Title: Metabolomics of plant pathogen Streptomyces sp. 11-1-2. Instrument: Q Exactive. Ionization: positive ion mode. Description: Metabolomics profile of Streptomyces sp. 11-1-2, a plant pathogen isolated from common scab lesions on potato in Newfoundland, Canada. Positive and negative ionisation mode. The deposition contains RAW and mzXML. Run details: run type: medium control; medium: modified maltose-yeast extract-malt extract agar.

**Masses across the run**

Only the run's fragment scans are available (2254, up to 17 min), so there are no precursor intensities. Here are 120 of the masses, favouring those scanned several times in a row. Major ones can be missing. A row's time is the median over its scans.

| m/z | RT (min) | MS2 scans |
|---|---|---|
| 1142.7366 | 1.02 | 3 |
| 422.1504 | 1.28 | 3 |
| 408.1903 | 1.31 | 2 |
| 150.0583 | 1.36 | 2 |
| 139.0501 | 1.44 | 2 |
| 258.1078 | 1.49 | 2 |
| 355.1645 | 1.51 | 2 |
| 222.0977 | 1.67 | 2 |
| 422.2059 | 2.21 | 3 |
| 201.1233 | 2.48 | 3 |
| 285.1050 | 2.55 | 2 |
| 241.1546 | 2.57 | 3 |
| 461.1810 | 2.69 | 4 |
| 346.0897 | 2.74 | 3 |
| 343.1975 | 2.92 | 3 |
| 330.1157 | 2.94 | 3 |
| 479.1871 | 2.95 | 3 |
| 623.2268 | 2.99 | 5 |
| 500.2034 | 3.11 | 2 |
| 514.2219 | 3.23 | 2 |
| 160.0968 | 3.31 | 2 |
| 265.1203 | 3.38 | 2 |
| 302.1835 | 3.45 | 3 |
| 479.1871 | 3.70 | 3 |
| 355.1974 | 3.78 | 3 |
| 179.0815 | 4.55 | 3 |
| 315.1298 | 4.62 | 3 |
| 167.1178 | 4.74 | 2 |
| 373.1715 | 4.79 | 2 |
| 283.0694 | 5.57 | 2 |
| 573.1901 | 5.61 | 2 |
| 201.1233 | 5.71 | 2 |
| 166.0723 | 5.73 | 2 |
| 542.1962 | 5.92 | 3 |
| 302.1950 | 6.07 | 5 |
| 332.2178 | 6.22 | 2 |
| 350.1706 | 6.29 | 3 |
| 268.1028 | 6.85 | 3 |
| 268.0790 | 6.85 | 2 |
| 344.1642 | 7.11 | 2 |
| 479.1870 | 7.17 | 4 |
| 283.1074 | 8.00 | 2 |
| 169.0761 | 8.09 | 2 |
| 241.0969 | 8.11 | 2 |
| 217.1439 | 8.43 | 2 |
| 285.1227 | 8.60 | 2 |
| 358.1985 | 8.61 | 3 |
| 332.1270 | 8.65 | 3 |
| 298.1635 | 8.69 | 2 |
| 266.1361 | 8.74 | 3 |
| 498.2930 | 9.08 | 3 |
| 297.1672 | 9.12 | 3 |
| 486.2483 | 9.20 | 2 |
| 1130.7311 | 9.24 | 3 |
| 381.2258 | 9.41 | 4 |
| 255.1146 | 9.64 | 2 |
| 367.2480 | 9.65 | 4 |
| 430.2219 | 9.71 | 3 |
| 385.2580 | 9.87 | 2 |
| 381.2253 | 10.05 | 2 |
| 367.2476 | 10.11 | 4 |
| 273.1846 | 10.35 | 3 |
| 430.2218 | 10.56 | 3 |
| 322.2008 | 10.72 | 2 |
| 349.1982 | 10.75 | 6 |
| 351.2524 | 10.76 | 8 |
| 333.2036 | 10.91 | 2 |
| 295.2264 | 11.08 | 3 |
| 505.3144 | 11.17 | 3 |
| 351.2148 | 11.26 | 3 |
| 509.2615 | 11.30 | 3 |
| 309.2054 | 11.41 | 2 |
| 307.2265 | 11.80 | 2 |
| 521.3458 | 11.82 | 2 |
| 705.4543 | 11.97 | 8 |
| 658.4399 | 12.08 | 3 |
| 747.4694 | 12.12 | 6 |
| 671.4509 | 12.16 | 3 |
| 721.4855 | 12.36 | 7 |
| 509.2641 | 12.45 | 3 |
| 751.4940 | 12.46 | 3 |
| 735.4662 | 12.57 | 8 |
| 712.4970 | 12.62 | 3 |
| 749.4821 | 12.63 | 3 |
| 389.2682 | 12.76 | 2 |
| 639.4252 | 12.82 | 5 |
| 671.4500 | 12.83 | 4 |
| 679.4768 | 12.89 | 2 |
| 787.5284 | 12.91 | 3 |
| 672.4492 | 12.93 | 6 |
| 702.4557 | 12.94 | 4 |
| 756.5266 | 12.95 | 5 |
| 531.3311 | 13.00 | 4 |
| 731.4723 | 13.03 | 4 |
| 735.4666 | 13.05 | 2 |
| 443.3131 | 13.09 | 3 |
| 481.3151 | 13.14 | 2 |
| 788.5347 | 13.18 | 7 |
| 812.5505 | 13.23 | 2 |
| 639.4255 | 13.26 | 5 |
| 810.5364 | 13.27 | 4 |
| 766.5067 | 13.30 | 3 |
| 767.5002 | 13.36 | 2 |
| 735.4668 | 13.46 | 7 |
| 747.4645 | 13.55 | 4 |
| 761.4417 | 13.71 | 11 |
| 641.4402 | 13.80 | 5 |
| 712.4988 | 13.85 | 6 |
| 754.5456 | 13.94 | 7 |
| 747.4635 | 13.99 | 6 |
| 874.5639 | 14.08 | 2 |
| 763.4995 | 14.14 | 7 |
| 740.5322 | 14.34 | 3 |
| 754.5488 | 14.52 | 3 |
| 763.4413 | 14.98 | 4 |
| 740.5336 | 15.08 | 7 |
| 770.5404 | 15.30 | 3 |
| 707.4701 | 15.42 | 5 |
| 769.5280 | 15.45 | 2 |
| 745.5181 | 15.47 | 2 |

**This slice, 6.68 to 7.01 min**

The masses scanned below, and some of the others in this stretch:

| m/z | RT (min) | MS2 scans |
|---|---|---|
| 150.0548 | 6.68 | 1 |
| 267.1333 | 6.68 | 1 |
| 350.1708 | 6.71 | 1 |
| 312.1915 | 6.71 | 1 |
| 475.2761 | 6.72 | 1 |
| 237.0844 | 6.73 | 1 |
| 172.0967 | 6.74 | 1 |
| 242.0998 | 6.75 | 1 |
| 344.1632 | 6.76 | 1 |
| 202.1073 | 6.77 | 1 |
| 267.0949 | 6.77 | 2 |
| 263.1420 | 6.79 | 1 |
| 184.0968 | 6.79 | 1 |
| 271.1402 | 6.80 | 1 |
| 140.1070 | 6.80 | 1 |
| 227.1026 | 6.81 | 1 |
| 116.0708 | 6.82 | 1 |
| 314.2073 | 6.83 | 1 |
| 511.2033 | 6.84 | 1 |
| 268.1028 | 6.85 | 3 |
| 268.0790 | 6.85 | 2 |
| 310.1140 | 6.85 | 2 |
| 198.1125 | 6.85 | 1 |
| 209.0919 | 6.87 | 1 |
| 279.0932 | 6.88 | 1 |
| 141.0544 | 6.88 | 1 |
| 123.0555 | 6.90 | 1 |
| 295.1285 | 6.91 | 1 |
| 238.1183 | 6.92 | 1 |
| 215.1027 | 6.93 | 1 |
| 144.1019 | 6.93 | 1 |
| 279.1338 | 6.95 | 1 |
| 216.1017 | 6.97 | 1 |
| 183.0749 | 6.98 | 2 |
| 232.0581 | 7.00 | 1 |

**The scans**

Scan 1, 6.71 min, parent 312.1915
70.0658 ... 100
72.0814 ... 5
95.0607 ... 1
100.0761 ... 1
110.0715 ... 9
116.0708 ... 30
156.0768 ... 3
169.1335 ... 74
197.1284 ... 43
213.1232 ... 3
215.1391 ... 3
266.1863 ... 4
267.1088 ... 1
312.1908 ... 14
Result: Fragments: 197.1284 C10H17N2O2+, 169.1335 C9H17N2O+, 116.0708 C5H10NO2+, 110.0715 C5H8N3+, 72.0814 C4H10N+, 70.0658 C4H8N+. Tentatively Pro-Val-Pro, CC(C)C(NC(=O)C1CCCN1)C(=O)N1CCCC1C(=O)O or a related isomer (C15H25N3O4, [M+H]+). Estimated probability 0.63. Class: Carboxylic acids and derivatives.

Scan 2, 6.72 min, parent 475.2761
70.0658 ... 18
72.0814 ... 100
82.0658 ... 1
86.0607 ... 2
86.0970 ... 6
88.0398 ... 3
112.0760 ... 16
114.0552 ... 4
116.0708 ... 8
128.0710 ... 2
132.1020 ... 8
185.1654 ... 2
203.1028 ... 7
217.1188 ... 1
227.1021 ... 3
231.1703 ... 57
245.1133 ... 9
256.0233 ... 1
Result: Fragments: 245.1133 C10H17N2O5+, 231.1703 C11H23N2O3+, 116.0708 C5H10NO2+, 112.0760 C6H10NO+, 72.0814 C4H10N+, 70.0658 C4H8N+. Ion formula probably C21H39N4O8+. Estimated probability 0.53.

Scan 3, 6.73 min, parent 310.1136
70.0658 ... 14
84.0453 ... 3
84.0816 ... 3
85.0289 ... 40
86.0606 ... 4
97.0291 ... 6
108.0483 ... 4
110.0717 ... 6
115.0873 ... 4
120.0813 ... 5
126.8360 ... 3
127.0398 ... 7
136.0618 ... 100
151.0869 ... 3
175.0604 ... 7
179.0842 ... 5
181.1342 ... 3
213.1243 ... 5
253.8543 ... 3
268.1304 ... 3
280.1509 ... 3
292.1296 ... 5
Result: Fragment formulas: 136.0618 C5H6N5+, 85.0289 C4H5O2+. Ion C12H16N5O5+, likely [M+H]+ of C12H15N5O5; structure open. Estimated probability 0.94. Class: Purine nucleosides.
Possible structures for C12H15N5O5 [M+H]+ (probability):
  CC(=O)OC1C(O)C(CO)OC1n1cnc2c(N)ncnc21 (0.24)
  CC(=O)OC1C(CO)OC(n2cnc3c(N)ncnc32)C1O (0.16)
  none of these (0.60)

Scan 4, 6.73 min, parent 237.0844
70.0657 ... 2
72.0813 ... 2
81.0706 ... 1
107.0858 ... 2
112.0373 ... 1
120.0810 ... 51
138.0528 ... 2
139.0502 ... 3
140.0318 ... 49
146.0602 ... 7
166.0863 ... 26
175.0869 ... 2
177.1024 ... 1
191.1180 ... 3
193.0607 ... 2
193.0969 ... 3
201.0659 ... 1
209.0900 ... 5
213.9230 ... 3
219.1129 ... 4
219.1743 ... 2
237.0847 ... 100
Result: Composition C9H14N2NaO4+; not identified further. This ion alone may not settle the call. Estimated probability 0.95.

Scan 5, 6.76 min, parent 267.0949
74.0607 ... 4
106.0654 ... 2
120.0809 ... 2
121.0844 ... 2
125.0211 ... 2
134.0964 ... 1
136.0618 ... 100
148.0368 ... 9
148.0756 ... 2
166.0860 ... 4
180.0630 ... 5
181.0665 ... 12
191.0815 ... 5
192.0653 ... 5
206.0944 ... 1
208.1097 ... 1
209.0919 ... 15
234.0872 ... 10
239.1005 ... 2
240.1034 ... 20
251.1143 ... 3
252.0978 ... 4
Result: Ion C10H16N2NaO5+, likely [M+Na]+ of C10H16N2O5; structure open. Estimated probability 0.90. Class: Carboxylic acids and derivatives. This ion alone may not settle the call.

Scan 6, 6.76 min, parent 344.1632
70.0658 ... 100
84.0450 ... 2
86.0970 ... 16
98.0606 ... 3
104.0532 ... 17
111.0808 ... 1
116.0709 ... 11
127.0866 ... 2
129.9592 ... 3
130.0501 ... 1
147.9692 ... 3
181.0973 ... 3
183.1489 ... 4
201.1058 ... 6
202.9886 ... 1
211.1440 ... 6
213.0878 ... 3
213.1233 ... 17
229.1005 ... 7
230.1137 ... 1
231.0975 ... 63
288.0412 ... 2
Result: Peaks explained: 213.1233 C10H17N2O3+, 104.0532 C4H10NS+, 70.0658 C4H8N+. Tentatively Met-Pro-Pro, CSCCC(N)C(=O)N1CCCC1C(=O)N1CCCC1C(=O)O or a related isomer (C15H25N3O4S, [M+H]+). Estimated probability 0.53.

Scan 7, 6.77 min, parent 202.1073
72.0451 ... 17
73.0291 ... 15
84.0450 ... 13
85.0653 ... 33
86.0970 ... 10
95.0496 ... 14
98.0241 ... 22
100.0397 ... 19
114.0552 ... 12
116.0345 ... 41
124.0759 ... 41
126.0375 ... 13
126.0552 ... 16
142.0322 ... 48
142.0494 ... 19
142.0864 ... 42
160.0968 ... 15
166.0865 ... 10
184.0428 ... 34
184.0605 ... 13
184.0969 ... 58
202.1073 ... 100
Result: Losses from the precursor: H2O to 184.0969, 2 H2O to 166.0865, C2H2O to 160.0968, C2H4O2 to 142.0864. Peaks explained: 184.0969 C9H14NO3+, 142.0864 C7H12NO2+, 124.0759 C7H10NO+, 116.0345 C4H6NO3+. Likely pantothenic acid, CC(C)(CO)C(O)C(=O)NCCC(=O)O (C9H17NO5, [M+H-H2O]+). Estimated probability 0.85. Class: Organooxygen compounds.
Possible structures for C9H17NO5 [M+H-H2O]+ (probability):
  pantothenic acid, CC(C)(CO)C(O)C(=O)NCCC(=O)O (0.85)
  none of these (0.15)

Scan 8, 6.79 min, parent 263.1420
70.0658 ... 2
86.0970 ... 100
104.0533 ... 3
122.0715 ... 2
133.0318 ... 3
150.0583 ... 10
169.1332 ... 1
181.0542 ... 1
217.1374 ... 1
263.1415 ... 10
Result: Assigned ions: 150.0583 C5H12NO2S+, 86.0970 C5H12N+. Ion C11H23N2O3S+, likely [M+H]+ of C11H22N2O3S; structure open. Estimated probability 0.92. Class: Carboxylic acids and derivatives.
Possible structures for C11H22N2O3S [M+H]+ (probability):
  Leu-met, CSCCC(NC(=O)C(N)CC(C)C)C(=O)O (0.17)
  H-Ile-Met-OH, CCC(C)C(N)C(=O)NC(CCSC)C(=O)O (0.07)
  none of these (0.76)

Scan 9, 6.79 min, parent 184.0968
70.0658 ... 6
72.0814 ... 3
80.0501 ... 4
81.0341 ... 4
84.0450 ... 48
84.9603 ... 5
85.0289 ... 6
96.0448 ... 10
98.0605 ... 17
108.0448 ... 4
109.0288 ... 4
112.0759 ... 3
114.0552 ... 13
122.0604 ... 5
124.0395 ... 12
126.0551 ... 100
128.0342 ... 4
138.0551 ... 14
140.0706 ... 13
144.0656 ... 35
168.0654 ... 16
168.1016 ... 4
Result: Comes out with scan 7, and the two masses fit one molecule, C9H17NO5, as [M+H-H2O]+ there and [M+H-2H2O]+ here. So this ion is probably C9H14NO3+.

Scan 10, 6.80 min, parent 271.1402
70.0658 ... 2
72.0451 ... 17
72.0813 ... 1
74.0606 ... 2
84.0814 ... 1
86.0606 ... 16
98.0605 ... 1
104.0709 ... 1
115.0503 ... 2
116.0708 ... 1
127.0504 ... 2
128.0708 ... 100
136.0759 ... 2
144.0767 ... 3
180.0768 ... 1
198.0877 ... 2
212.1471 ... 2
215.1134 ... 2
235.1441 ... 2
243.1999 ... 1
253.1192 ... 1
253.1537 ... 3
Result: Peaks explained: 128.0708 C6H10NO2+, 86.0606 C4H8NO+, 72.0451 C3H6NO+. Ion formula probably C11H19N4O4+. Estimated probability 0.83.

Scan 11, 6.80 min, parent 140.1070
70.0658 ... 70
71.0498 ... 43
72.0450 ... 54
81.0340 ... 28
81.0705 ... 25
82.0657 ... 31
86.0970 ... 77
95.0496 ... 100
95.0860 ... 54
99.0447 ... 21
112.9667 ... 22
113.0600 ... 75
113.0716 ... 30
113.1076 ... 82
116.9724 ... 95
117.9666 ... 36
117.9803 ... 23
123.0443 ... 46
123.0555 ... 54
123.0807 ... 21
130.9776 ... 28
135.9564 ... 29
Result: Losses from the precursor: CH3NO to 95.0860, C2H7N to 95.0496, C3H9N to 81.0340, C5H8 to 72.0450. Assigned product ions: 95.0496 C6H7O+, 86.0970 C5H12N+, 70.0658 C4H8N+. Ion C8H14NO+, likely [M+H]+ of C8H13NO; structure open. Some main peaks are unassigned, so the spectrum may be mixed.

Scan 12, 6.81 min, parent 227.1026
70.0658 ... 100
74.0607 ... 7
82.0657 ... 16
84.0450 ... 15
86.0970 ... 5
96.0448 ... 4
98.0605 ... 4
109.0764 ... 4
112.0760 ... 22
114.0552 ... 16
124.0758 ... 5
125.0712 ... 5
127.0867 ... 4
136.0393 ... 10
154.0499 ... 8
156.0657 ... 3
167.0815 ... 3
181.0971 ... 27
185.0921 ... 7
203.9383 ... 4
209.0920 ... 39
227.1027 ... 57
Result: Losses from the precursor: H2O to 209.0920, CH2O2 to 181.0971, C3H9NO2 to 136.0393. Peaks explained: 209.0920 C10H13N2O3+, 181.0971 C9H13N2O2+, 114.0552 C5H8NO2+, 112.0760 C6H10NO+, 82.0657 C5H8N+, 70.0658 C4H8N+. Ion C10H15N2O4+, likely [M+H]+ of C10H14N2O4; structure open. Estimated probability 0.84.

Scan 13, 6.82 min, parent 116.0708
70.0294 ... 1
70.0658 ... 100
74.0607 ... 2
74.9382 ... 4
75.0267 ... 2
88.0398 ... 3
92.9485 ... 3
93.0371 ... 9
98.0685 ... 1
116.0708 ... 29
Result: Losses from the precursor: CH2O2 to 70.0658. [M+H]+ of C5H9NO2; probably Proline, O=C(O)C1CCCN1 or a near isomer. Estimated probability 0.85. Class: Carboxylic acids and derivatives.
Possible structures for C5H9NO2 [M+H]+ (probability):
  Proline, O=C(O)C1CCCN1 (0.48)
  none of these (0.52)

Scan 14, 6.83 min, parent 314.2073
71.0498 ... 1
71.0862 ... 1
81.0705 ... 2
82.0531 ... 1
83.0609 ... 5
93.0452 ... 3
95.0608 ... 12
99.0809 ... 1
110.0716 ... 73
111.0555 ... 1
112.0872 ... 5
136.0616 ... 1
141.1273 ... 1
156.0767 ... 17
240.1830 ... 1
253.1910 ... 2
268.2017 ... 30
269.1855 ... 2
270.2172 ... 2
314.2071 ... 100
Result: Peaks explained: 268.2017 C14H26N3O2+, 156.0767 C6H10N3O2+, 112.0872 C5H10N3+, 110.0716 C5H8N3+, 95.0608 C5H7N2+, 83.0609 C4H7N2+. Level 3: related to the [M+H]+ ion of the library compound, CCCCCC(CC)NC(Cc1cnc[nH]1)C(=O)O, with +CH2O2 (+46.0055 Da). Formula C15H27N3O4, [M+H]+.

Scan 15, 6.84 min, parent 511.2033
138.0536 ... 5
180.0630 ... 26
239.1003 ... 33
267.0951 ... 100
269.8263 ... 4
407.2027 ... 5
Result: Peaks explained: 407.2027 C17H31N2O9+, 267.0951 C10H16N2NaO5+, 239.1003 C9H16N2NaO4+, 180.0630 C7H11NNaO3+. Ion formula probably C20H32N4NaO10+. Estimated probability 0.56.

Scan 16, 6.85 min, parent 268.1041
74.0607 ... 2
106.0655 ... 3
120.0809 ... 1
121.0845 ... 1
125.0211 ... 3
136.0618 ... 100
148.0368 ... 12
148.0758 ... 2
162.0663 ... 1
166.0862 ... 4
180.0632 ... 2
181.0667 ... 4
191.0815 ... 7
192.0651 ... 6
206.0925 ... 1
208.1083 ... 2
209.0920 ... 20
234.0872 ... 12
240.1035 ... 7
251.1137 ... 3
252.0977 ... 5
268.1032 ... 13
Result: Losses from the precursor: C5H8O4 to 136.0618. Ion formula probably C10H14N5O4+. The call may need more than this one scan. Estimated probability 0.79.
Possible structures for C10H13N5O4 [M+H]+ (probability):
  Adenosine, Nc1ncnc2c1ncn2C1OC(CO)C(O)C1O (0.47)
  none of these (0.53)

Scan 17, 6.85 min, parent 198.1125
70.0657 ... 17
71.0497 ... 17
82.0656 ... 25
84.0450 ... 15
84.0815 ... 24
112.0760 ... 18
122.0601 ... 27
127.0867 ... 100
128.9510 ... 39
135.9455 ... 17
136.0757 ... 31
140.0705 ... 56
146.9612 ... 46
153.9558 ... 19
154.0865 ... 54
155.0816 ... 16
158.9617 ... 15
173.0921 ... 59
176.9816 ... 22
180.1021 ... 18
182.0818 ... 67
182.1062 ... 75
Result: Losses from the precursor: H2O to 180.1021. Fragments: 182.0818 C9H12NO3+, 154.0865 C8H12NO2+, 140.0705 C7H10NO2+, 136.0757 C8H10NO+, 122.0601 C7H8NO+, 82.0656 C5H8N+. Ion formula probably C10H16NO3+. Estimated probability 0.60.

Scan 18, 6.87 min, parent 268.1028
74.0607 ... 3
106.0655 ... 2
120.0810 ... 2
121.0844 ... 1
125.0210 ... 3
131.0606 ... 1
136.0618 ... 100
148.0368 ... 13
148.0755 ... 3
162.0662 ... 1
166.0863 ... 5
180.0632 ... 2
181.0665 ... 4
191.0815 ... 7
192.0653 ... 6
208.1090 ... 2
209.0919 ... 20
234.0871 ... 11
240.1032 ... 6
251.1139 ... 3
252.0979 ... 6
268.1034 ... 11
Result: Losses from the precursor: C5H8O4 to 136.0618. Small ions: 136.0618 C5H6N5+. Formula: undetermined. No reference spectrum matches.

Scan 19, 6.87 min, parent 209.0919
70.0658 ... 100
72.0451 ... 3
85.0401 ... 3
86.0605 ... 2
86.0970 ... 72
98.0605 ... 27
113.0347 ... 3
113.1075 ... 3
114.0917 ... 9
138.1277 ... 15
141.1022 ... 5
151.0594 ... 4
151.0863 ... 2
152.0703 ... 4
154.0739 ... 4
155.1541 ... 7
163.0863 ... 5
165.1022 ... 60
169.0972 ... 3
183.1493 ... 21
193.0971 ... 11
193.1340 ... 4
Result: Losses from the precursor: CO2 to 165.1022. Fragments: 165.1022 C9H13N2O+, 163.0863 C9H11N2O+, 98.0605 C5H8NO+, 70.0658 C4H8N+. Ion formula probably C10H13N2O3+. Estimated probability 0.78.

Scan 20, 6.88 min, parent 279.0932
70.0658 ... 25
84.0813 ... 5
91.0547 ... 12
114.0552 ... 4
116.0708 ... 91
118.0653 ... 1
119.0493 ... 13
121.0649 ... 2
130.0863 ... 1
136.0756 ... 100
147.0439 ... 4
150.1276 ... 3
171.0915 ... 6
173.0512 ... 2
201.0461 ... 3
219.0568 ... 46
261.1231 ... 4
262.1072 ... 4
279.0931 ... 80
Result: Small ions: 136.0756 C8H10NO+. Ranked ion formulas (unconfirmed): C14H13F2N2O2+, score 0.17. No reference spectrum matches.

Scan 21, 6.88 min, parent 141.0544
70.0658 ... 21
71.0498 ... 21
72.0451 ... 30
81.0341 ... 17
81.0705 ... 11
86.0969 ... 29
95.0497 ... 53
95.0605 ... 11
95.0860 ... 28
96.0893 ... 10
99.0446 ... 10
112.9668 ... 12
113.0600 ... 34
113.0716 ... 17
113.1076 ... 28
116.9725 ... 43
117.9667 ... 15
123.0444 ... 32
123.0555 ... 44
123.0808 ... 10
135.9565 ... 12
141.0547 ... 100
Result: Losses from the precursor: H2O to 123.0444, CO to 113.0600, CH2O2 to 95.0497, C2H4O2 to 81.0341. Small ions: 123.0444 C7H7O2+, 113.0600 C6H9O2+, 95.0497 C6H7O+, 81.0705 C6H9+, 81.0341 C5H5O+. Formula: undetermined. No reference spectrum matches.

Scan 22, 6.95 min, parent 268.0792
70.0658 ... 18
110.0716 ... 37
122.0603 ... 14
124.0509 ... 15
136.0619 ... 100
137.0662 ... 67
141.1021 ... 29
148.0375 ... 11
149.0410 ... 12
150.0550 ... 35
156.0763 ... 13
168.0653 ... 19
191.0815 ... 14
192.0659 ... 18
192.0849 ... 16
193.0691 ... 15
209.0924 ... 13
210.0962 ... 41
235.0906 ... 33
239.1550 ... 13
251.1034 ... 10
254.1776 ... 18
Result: Small ions: 168.0653 C8H10NO3+, 136.0619 C5H6N5+, 124.0509 C5H6N3O+, 122.0603 C7H8NO+, 110.0716 C5H8N3+. Formula: undetermined. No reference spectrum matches.

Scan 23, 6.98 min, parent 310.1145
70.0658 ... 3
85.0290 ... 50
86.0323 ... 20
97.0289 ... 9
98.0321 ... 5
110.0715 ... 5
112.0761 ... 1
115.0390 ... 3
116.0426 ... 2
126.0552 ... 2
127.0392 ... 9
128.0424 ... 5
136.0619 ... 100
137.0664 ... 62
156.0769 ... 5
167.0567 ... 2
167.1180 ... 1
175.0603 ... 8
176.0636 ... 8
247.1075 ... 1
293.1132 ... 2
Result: Assigned product ions: 136.0619 C5H6N5+, 85.0290 C4H5O2+. Ion C12H16N5O5+, likely [M+H]+ of C12H15N5O5; structure open. Estimated probability 0.99. Class: Purine nucleosides.
Possible structures for C12H15N5O5 [M+H]+ (probability):
  CC(=O)OC1C(O)C(CO)OC1n1cnc2c(N)ncnc21 (0.17)
  CC(=O)OC1C(CO)OC(n2cnc3c(N)ncnc32)C1O (0.14)
  none of these (0.69)

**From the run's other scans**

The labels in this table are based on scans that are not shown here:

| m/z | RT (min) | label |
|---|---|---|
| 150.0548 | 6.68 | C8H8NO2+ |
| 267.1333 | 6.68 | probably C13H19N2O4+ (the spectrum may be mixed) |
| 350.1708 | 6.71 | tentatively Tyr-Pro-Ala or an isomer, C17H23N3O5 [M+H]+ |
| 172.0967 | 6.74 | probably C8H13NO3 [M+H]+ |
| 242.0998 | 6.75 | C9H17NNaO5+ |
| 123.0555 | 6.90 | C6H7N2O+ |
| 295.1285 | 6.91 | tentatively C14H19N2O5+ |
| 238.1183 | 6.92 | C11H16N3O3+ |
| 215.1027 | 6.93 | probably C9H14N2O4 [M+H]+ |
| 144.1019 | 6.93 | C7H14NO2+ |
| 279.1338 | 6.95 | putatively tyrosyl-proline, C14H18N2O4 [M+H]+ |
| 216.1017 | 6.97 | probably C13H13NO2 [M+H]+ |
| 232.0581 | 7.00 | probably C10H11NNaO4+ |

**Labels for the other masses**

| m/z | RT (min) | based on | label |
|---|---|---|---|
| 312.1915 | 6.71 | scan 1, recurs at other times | tentatively Pro-Val-Pro or an isomer, C15H25N3O4 [M+H]+ (perhaps background, or a peak's tail) |
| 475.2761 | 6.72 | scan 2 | tentatively C21H39N4O8+ |
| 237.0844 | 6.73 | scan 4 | probably C9H14N2NaO4+ |
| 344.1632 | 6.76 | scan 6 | tentatively Met-Pro-Pro or an isomer, C15H25N3O4S [M+H]+ |
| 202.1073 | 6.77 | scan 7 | likely pantothenic acid, C9H17NO5 [M+H-H2O]+ |
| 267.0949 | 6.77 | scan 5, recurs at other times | probably C10H16N2O5 [M+Na]+ (perhaps background, or a peak's tail) |
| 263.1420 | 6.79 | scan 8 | probably C11H22N2O3S [M+H]+ |
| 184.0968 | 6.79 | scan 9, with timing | probably [M+H-2H2O]+ of the molecule that gives 202.1073 (likely pantothenic acid) |
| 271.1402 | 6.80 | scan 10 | tentatively C11H19N4O4+ |
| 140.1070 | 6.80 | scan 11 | probably C8H13NO [M+H]+ (the spectrum may be mixed) |
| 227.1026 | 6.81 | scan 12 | probably C10H14N2O4 [M+H]+ |
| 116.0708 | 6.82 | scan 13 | likely Proline or an isomer, C5H9NO2 [M+H]+ |
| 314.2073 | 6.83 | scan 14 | probably C15H27N3O4 [M+H]+ |
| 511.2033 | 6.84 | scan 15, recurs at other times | tentatively C20H32N4NaO10+ (perhaps background, or a peak's tail) |
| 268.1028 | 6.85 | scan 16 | tentatively C10H14N5O4+ |
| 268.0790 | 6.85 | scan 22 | unassigned |
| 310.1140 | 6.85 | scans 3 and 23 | probably C12H15N5O5 [M+H]+ |
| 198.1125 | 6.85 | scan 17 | tentatively C10H16NO3+ |
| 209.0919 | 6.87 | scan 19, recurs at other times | tentatively C10H13N2O3+ (perhaps background, or a peak's tail) |
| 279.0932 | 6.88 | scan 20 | unassigned |
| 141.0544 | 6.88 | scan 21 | unassigned |
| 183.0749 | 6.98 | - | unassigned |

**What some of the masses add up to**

- At 6.77 min, 2 masses probably come from one molecule, likely pantothenic acid (C9H17NO5): 202.1073 [M+H-H2O]+ and 184.0968 [M+H-2H2O]+.